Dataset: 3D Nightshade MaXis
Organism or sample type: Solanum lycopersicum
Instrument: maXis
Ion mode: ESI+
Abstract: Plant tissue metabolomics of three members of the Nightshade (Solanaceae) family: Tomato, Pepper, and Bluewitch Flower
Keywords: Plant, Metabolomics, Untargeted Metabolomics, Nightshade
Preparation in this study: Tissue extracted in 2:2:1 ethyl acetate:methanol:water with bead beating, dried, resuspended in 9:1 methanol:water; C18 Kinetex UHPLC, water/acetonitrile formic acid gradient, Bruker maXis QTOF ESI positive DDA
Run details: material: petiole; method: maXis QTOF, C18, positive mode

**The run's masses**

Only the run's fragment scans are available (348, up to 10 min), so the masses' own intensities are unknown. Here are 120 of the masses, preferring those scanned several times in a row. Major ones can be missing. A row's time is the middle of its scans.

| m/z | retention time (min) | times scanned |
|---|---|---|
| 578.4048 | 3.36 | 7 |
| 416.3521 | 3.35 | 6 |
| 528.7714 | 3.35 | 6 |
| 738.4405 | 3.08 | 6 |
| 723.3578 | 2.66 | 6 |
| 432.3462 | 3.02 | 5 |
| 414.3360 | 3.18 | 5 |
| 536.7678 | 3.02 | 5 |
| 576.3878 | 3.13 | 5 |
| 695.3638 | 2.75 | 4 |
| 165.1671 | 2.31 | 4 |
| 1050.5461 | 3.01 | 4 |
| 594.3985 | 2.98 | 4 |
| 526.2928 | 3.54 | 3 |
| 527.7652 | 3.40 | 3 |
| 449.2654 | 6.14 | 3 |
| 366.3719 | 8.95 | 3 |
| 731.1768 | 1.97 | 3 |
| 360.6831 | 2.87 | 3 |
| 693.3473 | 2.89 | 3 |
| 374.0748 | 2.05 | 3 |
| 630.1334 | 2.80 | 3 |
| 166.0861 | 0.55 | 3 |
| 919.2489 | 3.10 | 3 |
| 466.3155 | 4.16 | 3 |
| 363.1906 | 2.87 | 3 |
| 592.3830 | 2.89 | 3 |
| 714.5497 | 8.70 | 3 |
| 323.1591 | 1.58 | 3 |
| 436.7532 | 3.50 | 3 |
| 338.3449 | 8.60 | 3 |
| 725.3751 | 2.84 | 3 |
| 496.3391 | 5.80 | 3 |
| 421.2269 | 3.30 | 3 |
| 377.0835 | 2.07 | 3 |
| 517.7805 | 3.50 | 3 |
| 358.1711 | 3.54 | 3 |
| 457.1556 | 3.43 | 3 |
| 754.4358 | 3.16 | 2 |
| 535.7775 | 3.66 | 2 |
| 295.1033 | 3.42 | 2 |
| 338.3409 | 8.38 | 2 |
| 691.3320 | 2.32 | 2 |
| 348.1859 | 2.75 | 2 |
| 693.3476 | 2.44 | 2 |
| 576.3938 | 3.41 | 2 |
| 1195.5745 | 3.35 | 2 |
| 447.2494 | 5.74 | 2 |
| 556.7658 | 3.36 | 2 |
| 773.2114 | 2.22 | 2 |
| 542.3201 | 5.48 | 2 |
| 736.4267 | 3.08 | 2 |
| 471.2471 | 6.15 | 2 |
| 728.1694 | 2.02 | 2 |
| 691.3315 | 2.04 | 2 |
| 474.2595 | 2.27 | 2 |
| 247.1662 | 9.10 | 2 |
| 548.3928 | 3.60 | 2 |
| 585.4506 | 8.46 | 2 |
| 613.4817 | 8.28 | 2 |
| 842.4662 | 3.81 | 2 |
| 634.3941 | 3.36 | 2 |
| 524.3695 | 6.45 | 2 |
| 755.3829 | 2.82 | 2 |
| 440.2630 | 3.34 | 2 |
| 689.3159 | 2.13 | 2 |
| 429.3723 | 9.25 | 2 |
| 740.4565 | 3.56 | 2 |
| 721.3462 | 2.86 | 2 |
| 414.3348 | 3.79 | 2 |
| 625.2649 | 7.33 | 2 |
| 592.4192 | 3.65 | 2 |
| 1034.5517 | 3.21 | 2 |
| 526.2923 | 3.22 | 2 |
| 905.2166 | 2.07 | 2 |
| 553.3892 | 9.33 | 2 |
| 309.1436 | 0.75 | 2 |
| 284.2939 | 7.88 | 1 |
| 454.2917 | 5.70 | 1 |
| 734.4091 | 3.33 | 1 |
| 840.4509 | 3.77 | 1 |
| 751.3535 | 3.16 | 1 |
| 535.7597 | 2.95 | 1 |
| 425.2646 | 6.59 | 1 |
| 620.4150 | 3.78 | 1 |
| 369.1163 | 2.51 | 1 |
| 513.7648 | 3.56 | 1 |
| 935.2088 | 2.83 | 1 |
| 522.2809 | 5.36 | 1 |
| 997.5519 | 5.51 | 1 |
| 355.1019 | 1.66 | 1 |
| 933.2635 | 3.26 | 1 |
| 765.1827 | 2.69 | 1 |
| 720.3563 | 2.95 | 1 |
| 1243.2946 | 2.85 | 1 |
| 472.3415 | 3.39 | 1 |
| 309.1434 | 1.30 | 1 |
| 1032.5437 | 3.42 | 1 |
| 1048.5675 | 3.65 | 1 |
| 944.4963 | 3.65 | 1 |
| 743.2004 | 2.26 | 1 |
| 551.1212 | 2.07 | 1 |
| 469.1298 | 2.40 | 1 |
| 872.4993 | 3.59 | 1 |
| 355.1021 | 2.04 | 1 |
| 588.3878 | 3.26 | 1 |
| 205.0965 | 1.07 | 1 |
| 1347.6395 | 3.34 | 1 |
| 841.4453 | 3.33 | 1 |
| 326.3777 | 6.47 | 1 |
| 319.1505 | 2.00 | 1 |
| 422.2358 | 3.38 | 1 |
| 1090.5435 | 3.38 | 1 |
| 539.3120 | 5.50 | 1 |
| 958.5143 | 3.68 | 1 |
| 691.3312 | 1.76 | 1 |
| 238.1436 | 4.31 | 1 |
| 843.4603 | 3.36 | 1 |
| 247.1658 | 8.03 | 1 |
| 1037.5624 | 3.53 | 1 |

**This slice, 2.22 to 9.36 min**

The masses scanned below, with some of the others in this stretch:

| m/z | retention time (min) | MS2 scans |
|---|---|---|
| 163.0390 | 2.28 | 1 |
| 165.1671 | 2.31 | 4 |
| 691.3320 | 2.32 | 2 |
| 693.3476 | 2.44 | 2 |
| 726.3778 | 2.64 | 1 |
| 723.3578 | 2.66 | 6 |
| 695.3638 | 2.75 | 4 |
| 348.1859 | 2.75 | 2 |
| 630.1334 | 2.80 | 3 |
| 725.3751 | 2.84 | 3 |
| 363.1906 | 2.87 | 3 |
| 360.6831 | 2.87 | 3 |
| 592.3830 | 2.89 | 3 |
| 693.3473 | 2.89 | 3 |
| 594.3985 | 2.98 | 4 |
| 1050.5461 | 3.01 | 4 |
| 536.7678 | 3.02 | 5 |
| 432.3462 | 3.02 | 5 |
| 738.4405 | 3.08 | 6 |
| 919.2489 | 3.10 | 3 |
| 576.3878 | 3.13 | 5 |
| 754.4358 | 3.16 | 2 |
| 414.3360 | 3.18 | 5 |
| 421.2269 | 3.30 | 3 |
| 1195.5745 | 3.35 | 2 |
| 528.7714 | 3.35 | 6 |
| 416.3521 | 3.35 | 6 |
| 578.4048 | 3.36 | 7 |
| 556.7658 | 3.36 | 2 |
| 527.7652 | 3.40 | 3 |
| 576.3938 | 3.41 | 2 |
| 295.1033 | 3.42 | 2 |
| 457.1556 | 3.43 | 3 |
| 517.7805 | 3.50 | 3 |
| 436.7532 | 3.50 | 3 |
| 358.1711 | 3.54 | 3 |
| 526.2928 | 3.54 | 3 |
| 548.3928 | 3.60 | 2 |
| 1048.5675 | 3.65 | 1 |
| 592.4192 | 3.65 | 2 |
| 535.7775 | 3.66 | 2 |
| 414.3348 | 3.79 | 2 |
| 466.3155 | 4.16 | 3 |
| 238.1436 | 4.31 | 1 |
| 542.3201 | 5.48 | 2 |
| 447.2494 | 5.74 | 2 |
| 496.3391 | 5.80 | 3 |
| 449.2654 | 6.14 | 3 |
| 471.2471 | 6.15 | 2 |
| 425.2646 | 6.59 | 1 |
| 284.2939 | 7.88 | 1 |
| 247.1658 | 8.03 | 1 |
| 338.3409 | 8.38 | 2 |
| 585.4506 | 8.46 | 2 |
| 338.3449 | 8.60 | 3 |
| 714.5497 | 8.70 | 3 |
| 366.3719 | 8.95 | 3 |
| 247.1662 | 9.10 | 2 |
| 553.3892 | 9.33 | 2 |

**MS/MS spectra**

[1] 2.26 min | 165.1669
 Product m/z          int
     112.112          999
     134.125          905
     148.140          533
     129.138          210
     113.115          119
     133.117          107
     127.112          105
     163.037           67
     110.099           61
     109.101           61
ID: Losses from the precursor: NH3 to 148.140, CH5N to 134.125. No confident formula. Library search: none.

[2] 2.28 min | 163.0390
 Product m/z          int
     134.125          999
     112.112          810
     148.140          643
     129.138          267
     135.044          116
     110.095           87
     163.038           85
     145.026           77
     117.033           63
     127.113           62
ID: Losses from the precursor: CO to 135.044. No confident formula. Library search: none.

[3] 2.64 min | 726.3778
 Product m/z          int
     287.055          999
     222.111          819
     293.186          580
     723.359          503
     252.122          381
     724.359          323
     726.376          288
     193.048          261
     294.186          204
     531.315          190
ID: No confident formula. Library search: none.

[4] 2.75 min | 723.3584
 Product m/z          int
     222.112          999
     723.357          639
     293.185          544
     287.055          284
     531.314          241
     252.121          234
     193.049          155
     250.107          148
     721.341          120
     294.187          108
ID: Ion formula probably C38H51N4O10+.
Assigned peaks:
723.357 = C38H51N4O10+ precursor
293.185 = C16H25N2O3+
250.107 = C13H16NO4+
222.112 = C12H16NO3+
193.049 = C10H9O4+

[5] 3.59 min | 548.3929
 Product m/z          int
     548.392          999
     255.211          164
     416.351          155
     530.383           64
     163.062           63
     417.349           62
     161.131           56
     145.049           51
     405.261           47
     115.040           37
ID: C32H54NO6+; most likely C32H53NO6 as [M+H]+. No structure assigned.
Candidates for C32H53NO6 [M+H]+, with the chance of each:
CC1CCC2(NC1)OC1CC3C4CCC5CC(OC6OCC(O)C(O)C6O)CCC5(C)C4CCC3(C)C1C2C (in silico) 0.17
none of these 0.83
Assigned peaks:
548.392 = C32H54NO6+ precursor
530.383 = C32H52NO5+ (H2O lost)
417.349 = C31H45+
416.351 = C27H46NO2+
255.211 = C19H27+
163.062 = C9H9NO2+•
145.049 = C6H9O4+
115.040 = C5H7O3+

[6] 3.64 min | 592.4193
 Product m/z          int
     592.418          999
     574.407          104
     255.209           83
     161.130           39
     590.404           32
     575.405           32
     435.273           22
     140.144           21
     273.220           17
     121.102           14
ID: C34H58NO7+; most likely C34H57NO7 as [M+H]+. No structure assigned.

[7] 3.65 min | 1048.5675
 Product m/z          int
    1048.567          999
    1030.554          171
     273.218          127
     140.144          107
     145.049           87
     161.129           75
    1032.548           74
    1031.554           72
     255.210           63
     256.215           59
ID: C51H86NO21+; most likely C51H85NO21 as [M+H]+. No structure assigned. Class: Steroids and steroid derivatives. A better scan would help confirm this.
Candidates for C51H85NO21 [M+H]+, with the chance of each:
CC1CCC2(OC3CC4C5CCC6CC(OC7OC(CO)C(OC8OC(CO)C(O)C(OC9OCC(O)C(O)C9O)C8OC8OC(CO)C(O)C(O)C8O)C(O)C7O)CCC6(C)C5CCC4(C)C3C2C)N(C)C1 (in silico) 0.10
CC1CCC2(OC3CC4C5CCC6CC(OC7OC(CO)C(OC8OC(CO)C(O)C(O)C8OC8OCC(O)C(O)C8OC8OC(CO)C(O)C(O)C8O)C(O)C7O)CCC6(C)C5CCC4(C)C3C2C)N(C)C1 (in silico) 0.04
none of these 0.86
Assigned peaks:
1048.567 = C51H86NO21+ precursor
1032.548 = C51H84O21+•
1030.554 = C51H84NO20+ (H2O lost)
255.210 = C19H27+
145.049 = C6H9O4+
140.144 = C9H18N+

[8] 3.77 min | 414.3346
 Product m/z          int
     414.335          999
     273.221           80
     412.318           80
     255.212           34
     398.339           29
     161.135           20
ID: Composition C27H44NO2+; not identified further. A better scan would help confirm this.

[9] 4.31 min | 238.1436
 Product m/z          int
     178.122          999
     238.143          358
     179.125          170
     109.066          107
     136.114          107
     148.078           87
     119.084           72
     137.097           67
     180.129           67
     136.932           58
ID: C13H20NO3+; most likely C13H19NO3 as [M+H]+. No structure assigned. A better scan would help confirm this.
Assigned peaks:
238.143 = C13H20NO3+ precursor
178.122 = C11H16NO+ (C2H4O2 lost)
137.097 = C9H13O+
109.066 = C7H9O+

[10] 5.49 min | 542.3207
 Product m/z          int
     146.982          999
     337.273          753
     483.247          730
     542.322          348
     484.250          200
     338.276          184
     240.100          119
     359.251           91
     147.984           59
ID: C26H50NNaO7P+; most likely C26H50NO7P as [M+Na]+. No structure assigned. Class: Glycerophospholipids.
Assigned peaks:
542.322 = C26H50NNaO7P+ precursor
483.247 = C23H41NaO7P+ (C3H9N lost)
146.982 = C2H5NaO4P+

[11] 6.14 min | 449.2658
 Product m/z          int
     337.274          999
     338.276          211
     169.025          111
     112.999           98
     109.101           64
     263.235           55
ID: Tentatively CCCCCC=CCC=CCCCCCCCC(=O)OCC(O)COP(=O)(O)OC or a related isomer (C22H41O7P, [M+H]+).
Assigned peaks:
337.274 = C21H37O3+
263.235 = C18H31O+
169.025 = C4H10O5P+
112.999 = CH6O4P+
109.101 = C8H13+

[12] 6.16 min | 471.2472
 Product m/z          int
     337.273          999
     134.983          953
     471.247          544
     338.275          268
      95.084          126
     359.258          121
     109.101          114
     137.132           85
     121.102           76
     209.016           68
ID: Elutes with scan 11, and the two masses fit one molecule, C22H41O7P, as [M+H]+ there and [M+Na]+ here. Tentatively CCCCCC=CCC=CCCCCCCCC(=O)OCC(O)COP(=O)(O)OC or a related isomer (C22H41O7P, [M+Na]+).
Assigned peaks:
471.247 = C22H41NaO7P+ precursor
359.258 = C21H36NaO3+
137.132 = C10H17+
134.983 = CH5NaO4P+
121.102 = C9H13+
109.101 = C8H13+

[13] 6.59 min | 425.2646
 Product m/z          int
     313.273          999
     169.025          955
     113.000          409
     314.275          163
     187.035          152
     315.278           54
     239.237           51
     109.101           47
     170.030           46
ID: Tentatively CCCCCCCCCCCCCCCC(=O)OCC(O)COP(=O)(O)OC or a related isomer (C20H41O7P, [M+H]+).
Assigned peaks:
313.273 = C19H37O3+
239.237 = C16H31O+
169.025 = C4H10O5P+
113.000 = CH6O4P+
109.101 = C8H13+

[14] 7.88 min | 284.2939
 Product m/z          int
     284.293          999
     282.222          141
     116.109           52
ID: Ion formula probably C18H38NO+. A better scan would help confirm this.

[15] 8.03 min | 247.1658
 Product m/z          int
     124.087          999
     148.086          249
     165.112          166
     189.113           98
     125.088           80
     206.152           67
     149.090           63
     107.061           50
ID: Ion formula probably C12H19N6+.
Assigned peaks:
189.113 = C10H13N4+ (C2H6N2 lost)
148.086 = C8H10N3+ (C4H9N3 lost)
124.087 = C6H10N3+
107.061 = C6H7N2+

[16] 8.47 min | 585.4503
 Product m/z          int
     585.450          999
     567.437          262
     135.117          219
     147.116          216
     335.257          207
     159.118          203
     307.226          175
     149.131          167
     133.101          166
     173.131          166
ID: Composition C37H61O5+; not identified further. Class: Glycerolipids.
Assigned peaks:
585.450 = C37H61O5+ precursor
335.257 = C21H35O3+
307.226 = C19H31O3+
159.118 = C12H15+
147.116 = C11H15+
135.117 = C10H15+
133.101 = C10H13+

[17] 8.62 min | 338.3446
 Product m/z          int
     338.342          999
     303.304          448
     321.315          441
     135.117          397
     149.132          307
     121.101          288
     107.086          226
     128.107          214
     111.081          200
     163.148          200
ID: Low-mass fragments fit 135.117 C10H15+, 121.101 C9H13+, 107.086 C8H11+. No confident formula. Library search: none.

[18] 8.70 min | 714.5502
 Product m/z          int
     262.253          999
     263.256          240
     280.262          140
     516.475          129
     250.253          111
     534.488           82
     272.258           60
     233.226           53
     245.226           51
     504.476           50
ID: Tentatively the lipid HexCer 34:2;O3 (C40H75NO9, [M+H]+).
Assigned peaks:
534.488 = C34H64NO3+
504.476 = C33H62NO2+
280.262 = C18H34NO+
272.258 = C16H34NO2+
262.253 = C18H32N+
250.253 = C17H32N+
245.226 = C18H29+
233.226 = C17H29+

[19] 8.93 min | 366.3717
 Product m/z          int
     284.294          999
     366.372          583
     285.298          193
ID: Likely N-cyclohexyloctadecanamide, CCCCCCCCCCCCCCCCCC(=O)NC1CCCCC1 or a close isomer (C24H47NO, [M+H]+). Class: Fatty Acyls.
Assigned peaks:
366.372 = C24H48NO+ precursor
284.294 = C18H38NO+ (C6H10 lost)

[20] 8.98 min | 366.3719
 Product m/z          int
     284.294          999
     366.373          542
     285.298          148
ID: Tentatively N-cyclohexyloctadecanamide, CCCCCCCCCCCCCCCCCC(=O)NC1CCCCC1 or a related isomer (C24H47NO, [M+H]+).
Assigned peaks:
366.373 = C24H48NO+ precursor
284.294 = C18H38NO+ (C6H10 lost)

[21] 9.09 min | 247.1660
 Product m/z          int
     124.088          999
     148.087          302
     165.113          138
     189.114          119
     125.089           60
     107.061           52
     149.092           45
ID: Ion formula probably C12H19N6+.
Assigned peaks:
189.114 = C10H13N4+ (C2H6N2 lost)
165.113 = C8H13N4+ (C4H6N2 lost)
148.087 = C8H10N3+ (C4H9N3 lost)
124.088 = C6H10N3+
107.061 = C6H7N2+

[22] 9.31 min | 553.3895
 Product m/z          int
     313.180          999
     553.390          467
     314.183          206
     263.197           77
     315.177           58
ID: C30H58NaO5S+; most likely C30H58O5S as [M+Na]+. No structure assigned.
Candidates for C30H58O5S [M+Na]+, with the chance of each:
Didodecyl 3,3'-sulphinylbispropionate, CCCCCCCCCCCCOC(=O)CC[S+]([O-])CCC(=O)OCCCCCCCCCCCC 0.37
none of these 0.63
Assigned peaks:
553.390 = C30H58NaO5S+ precursor
313.180 = C15H30NaO3S+
263.197 = C15H28NaO2+

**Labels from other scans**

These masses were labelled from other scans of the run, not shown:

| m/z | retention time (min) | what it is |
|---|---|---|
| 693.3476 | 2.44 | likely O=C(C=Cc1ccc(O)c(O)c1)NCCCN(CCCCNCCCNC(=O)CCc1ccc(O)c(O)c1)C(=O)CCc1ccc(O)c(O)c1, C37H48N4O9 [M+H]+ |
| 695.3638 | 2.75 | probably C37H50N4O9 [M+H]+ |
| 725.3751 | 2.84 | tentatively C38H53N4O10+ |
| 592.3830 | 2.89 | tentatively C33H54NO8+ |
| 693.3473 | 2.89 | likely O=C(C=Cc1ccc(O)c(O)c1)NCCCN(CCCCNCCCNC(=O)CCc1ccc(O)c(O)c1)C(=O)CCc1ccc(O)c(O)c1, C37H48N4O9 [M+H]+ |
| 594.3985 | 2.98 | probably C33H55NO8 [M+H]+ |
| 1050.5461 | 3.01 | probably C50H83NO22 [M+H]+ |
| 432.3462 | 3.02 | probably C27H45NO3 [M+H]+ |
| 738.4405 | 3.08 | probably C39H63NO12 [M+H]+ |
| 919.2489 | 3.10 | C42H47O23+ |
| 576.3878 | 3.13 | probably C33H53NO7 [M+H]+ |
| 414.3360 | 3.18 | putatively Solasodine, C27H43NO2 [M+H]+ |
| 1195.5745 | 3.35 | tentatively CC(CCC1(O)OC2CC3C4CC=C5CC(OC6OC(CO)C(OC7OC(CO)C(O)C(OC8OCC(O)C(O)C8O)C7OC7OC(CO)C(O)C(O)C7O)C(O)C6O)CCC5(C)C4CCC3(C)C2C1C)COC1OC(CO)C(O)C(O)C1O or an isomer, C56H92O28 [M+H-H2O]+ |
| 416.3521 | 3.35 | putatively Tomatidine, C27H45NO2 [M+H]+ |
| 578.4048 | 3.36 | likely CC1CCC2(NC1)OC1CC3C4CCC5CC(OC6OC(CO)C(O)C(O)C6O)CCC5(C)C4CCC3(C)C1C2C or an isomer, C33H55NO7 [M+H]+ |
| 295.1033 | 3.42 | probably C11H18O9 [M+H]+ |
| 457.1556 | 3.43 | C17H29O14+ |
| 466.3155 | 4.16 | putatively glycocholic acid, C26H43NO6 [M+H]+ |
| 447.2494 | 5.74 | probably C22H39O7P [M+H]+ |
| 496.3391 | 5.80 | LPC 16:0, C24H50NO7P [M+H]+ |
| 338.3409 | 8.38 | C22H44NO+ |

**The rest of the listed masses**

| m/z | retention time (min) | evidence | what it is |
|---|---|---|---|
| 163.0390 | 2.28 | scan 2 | unknown |
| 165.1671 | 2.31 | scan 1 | unknown |
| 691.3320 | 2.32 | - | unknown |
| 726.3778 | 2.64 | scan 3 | unknown |
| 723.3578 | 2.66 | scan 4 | tentatively C38H51N4O10+ |
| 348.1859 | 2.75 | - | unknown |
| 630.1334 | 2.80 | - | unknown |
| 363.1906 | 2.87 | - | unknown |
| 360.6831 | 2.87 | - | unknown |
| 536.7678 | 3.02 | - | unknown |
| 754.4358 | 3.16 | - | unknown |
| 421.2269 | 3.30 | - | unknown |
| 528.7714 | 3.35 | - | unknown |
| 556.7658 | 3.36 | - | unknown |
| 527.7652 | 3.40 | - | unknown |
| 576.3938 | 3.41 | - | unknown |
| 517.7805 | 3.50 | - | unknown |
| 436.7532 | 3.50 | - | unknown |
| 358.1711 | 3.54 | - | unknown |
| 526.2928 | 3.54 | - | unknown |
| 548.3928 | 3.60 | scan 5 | probably C32H53NO6 [M+H]+ |
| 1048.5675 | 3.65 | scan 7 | probably C51H85NO21 [M+H]+ |
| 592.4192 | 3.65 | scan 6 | probably C34H57NO7 [M+H]+ |
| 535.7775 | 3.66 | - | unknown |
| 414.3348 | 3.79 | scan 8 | probably C27H44NO2+ |
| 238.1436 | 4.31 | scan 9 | probably C13H19NO3 [M+H]+ |
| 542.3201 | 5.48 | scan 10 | probably C26H50NO7P [M+Na]+ |
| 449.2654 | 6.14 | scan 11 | tentatively CCCCCC=CCC=CCCCCCCCC(=O)OCC(O)COP(=O)(O)OC or an isomer, C22H41O7P [M+H]+ |
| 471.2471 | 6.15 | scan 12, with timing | probably [M+Na]+ of the molecule that gives 449.2654 (tentatively CCCCCC=CCC=CCCCCCCCC(=O)OCC(O)COP(=O)(O)OC or an isomer) |
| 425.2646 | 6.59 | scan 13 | tentatively CCCCCCCCCCCCCCCC(=O)OCC(O)COP(=O)(O)OC or an isomer, C20H41O7P [M+H]+ |
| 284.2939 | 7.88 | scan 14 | tentatively C18H38NO+ |
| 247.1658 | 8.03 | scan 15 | tentatively C12H19N6+ |
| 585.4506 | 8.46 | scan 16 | C37H61O5+ |
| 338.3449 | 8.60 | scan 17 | unknown |
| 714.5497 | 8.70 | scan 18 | tentatively HexCer 34:2;O3, C40H75NO9 [M+H]+ |
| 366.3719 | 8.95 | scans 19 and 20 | likely N-cyclohexyloctadecanamide or an isomer, C24H47NO [M+H]+, usually a lab contaminant |
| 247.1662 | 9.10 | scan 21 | tentatively C12H19N6+ |
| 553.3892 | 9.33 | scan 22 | probably C30H58O5S [M+Na]+ |

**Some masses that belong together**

- At 6.14 min, 2 masses probably come from one molecule, tentatively CCCCCC=CCC=CCCCCCCCC(=O)OCC(O)COP(=O)(O)OC or an isomer (C22H41O7P): 449.2654 [M+H]+ and 471.2471 [M+Na]+.